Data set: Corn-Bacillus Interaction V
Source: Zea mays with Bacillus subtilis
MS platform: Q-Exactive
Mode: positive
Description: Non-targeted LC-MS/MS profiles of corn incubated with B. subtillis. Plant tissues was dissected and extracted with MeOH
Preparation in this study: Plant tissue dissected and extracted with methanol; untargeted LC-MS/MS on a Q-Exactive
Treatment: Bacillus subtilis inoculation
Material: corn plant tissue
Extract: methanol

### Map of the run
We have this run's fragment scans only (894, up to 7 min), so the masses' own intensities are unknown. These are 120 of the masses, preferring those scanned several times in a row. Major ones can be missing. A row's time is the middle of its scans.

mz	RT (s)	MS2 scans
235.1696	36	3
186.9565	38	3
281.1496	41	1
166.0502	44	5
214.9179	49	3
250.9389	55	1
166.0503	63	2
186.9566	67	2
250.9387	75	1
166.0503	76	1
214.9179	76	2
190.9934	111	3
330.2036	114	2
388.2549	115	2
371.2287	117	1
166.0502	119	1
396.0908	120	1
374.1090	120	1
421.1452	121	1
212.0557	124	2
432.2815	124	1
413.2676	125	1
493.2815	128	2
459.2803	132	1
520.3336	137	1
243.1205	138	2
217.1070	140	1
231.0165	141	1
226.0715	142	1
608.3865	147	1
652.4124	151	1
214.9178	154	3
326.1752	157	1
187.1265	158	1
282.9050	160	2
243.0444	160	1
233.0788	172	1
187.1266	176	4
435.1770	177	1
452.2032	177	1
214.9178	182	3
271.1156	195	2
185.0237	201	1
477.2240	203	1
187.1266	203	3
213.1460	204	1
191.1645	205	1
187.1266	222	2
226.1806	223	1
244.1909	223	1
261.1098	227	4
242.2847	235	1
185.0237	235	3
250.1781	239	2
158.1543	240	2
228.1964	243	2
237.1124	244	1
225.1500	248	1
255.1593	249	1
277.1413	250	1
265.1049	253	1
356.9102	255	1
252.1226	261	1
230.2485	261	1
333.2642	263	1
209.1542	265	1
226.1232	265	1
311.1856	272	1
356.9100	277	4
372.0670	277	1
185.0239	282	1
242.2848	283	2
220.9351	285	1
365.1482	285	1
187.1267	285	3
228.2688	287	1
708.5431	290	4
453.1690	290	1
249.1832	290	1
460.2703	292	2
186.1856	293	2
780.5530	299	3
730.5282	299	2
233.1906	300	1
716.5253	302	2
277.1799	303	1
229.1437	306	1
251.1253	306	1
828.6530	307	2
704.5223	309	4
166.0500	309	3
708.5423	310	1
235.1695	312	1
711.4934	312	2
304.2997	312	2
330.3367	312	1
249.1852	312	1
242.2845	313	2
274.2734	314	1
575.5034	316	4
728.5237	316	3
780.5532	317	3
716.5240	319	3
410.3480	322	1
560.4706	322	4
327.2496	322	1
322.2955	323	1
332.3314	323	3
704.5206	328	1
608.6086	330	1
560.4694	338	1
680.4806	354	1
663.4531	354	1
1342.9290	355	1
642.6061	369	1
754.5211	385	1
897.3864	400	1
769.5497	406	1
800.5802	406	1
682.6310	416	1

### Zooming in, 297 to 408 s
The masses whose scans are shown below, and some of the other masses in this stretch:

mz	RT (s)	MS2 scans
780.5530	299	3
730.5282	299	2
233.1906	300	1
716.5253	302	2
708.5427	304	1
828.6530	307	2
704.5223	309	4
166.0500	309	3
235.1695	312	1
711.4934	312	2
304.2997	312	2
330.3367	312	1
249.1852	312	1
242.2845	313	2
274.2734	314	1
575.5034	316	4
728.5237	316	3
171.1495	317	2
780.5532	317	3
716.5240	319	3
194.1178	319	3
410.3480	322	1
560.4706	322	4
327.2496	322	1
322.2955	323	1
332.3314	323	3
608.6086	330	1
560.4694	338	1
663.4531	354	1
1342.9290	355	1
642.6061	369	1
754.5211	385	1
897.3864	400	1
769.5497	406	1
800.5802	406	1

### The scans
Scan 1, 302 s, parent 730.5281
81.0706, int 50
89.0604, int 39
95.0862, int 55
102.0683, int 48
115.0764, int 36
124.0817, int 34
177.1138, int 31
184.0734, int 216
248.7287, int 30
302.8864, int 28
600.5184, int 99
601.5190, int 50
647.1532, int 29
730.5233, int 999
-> Tentative formulas, best first: C43H72NO8+, score 0.17.

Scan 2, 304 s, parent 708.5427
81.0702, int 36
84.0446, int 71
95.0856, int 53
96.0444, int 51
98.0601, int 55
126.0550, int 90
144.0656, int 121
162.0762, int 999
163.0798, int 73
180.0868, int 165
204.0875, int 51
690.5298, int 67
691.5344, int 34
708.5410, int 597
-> Fragments: 180.0868 C6H14NO5+, 162.0762 C6H12NO4+, 144.0656 C6H10NO3+. [M+H]+ of C41H73NO8. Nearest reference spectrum Bacteriohopanetetrol carbapseudopentose ether, CC(CCC(O)C(O)C(O)COC1C(N)C(O)C(O)C1(O)CO)C1CCC2(C)C1CCC1(C)C2CCC2C3(C)CCCC(C)(C)C3CCC21C; the fit is partial, so an isomer is as likely. Belongs to Lipids and lipid-like molecules > Prenol lipids.

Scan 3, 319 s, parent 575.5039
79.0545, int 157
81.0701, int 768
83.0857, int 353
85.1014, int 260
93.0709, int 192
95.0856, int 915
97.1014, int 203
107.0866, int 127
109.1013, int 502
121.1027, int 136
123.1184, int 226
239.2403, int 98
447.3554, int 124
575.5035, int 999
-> Best ion formula, uncertain: C37H67O4+. This spectrum alone may not be enough to confirm it. (p = 0.68)

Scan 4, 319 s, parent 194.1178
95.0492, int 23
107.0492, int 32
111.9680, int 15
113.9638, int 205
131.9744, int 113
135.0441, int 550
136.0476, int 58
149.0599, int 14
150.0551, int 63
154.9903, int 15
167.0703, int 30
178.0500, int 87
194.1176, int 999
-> Peaks explained: 150.0551 C8H8NO2+, 135.0441 C8H7O2+, 107.0492 C7H7O+, 95.0492 C6H7O+. Likely formula C11H15NO2 ([M+H]+, ion C11H16NO2+). (p = 0.73)

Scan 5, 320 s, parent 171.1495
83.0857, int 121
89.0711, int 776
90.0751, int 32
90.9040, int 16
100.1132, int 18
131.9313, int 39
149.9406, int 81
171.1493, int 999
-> Likely formula C9H18N2O ([M+H]+, ion C9H19N2O+). A better scan would help confirm this. (p = 0.87).
Structure candidates for C9H18N2O [M+H]+, most likely first:
1-Cyclohexyl-3-ethylurea, CCNC(=O)NC1CCCCC1 0.11
other 0.89

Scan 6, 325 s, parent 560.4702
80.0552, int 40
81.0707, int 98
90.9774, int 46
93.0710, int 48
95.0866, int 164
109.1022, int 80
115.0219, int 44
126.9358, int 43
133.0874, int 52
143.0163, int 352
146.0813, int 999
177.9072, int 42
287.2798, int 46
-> Best ion formula, uncertain: C32H66NO4S+. A better scan would help confirm this. (p = 0.85)

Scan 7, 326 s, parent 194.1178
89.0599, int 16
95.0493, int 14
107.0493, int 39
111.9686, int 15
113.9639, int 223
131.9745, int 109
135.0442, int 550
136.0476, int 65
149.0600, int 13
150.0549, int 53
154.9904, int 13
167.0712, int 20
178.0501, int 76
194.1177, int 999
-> Fragment formulas: 150.0549 C8H8NO2+, 135.0442 C8H7O2+, 107.0493 C7H7O+. Best ion formula, uncertain: C11H16NO2+. (p = 0.79)

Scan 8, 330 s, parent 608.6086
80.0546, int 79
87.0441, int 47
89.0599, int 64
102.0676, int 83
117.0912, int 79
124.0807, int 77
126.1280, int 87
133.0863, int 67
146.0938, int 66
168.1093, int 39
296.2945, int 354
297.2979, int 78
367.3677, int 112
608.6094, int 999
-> Not annotated.

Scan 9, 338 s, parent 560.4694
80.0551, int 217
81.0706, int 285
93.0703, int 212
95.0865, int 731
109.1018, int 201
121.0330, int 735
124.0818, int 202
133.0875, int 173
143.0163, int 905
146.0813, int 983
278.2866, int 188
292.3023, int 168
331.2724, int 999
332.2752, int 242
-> Best ion formula, uncertain: C32H66NO4S+. A better scan would help confirm this. (p = 0.85)

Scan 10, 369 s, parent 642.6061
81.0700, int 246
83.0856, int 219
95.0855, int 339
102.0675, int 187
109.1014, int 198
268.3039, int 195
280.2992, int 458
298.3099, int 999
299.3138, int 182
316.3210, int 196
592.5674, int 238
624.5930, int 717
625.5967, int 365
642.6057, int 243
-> Assigned product ions: 624.5930 C39H78NO4+, 298.3099 C19H40NO+, 280.2992 C19H38N+. Probably Cer 39:0;O4, C39H79NO5, as [M+H]+. (p = 0.76)

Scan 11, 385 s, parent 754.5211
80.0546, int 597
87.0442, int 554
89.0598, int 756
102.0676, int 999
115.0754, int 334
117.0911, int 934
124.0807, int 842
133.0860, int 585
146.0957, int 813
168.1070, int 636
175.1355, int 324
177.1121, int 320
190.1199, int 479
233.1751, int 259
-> No annotation.

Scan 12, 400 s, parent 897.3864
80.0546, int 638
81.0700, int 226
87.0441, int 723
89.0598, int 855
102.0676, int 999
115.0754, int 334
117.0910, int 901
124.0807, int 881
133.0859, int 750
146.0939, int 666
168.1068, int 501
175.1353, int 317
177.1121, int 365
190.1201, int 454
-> Unassigned.

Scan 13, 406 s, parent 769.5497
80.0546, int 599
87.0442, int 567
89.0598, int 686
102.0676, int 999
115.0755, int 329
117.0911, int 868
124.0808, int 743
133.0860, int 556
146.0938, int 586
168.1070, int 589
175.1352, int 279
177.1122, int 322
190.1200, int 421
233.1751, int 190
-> No confident match or formula.

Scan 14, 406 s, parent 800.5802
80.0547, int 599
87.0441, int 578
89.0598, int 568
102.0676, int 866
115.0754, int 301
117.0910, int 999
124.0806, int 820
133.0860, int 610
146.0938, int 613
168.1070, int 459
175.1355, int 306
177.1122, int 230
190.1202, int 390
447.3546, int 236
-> Not annotated.

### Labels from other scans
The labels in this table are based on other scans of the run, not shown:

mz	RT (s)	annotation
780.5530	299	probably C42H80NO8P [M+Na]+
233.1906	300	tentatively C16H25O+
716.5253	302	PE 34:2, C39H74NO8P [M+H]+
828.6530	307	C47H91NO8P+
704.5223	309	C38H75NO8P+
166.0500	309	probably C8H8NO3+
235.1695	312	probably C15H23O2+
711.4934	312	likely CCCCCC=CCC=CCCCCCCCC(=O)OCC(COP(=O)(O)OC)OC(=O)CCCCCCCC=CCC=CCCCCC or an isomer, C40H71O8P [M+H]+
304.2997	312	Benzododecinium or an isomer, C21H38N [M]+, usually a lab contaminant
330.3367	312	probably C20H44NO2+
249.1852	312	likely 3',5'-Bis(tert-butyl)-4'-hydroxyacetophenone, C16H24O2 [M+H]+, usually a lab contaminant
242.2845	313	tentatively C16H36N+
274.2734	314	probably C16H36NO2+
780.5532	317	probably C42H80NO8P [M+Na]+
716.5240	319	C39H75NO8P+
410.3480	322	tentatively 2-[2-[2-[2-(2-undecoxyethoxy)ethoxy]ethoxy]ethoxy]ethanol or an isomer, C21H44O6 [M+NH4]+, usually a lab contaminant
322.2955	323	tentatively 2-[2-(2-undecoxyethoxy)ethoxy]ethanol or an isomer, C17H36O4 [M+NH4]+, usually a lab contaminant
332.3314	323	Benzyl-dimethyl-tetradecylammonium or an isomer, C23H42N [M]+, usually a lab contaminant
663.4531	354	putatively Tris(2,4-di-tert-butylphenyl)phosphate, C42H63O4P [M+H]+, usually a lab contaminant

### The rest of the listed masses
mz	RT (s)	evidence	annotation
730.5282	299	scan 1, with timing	probably [M+Na]+ of the molecule that gives 708.5427 (C41H73NO8)
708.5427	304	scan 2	tentatively Bacteriohopanetetrol carbapseudopentose ether or an isomer, C41H73NO8 [M+H]+
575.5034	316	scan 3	tentatively C37H67O4+
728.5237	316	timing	probably [M+NH4]+ of the molecule that gives 711.4934 (C40H71O8P)
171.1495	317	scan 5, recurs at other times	probably C9H18N2O [M+H]+ (perhaps background, or a peak's tail)
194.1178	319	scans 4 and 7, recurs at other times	probably C11H15NO2 [M+H]+ (perhaps background, or a peak's tail)
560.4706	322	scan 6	tentatively C32H66NO4S+
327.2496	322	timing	probably [M+Na]+ of the molecule that gives 322.2955 (tentatively 2-[2-(2-undecoxyethoxy)ethoxy]ethanol or an isomer), usually a lab contaminant
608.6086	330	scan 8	unlabelled
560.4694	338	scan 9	tentatively C32H66NO4S+
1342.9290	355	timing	probably [2M+NH4]+ of the molecule that gives 663.4531 (putatively Tris(2,4-di-tert-butylphenyl)phosphate), usually a lab contaminant
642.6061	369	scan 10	likely Cer 39:0;O4, C39H79NO5 [M+H]+
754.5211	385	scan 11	unlabelled
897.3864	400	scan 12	unlabelled
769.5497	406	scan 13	unlabelled
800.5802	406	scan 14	unlabelled

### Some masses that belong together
- At 304 s, 2 masses probably come from one molecule, tentatively Bacteriohopanetetrol carbapseudopentose ether or an isomer (C41H73NO8): 708.5427 [M+H]+ and 730.5282 [M+Na]+.
- At 312 s, 2 masses probably come from one molecule, likely CCCCCC=CCC=CCCCCCCCC(=O)OCC(COP(=O)(O)OC)OC(=O)CCCCCCCC=CCC=CCCCCC or an isomer (C40H71O8P): 711.4934 [M+H]+ and 728.5237 [M+NH4]+.
- At 323 s, 2 masses probably come from one molecule, tentatively 2-[2-(2-undecoxyethoxy)ethoxy]ethanol or an isomer (C17H36O4), usually a lab contaminant: 322.2955 [M+NH4]+ and 327.2496 [M+Na]+.
- At 354 s, 2 masses probably come from one molecule, putatively Tris(2,4-di-tert-butylphenyl)phosphate (C42H63O4P), usually a lab contaminant: 663.4531 [M+H]+ and 1342.9290 [2M+NH4]+.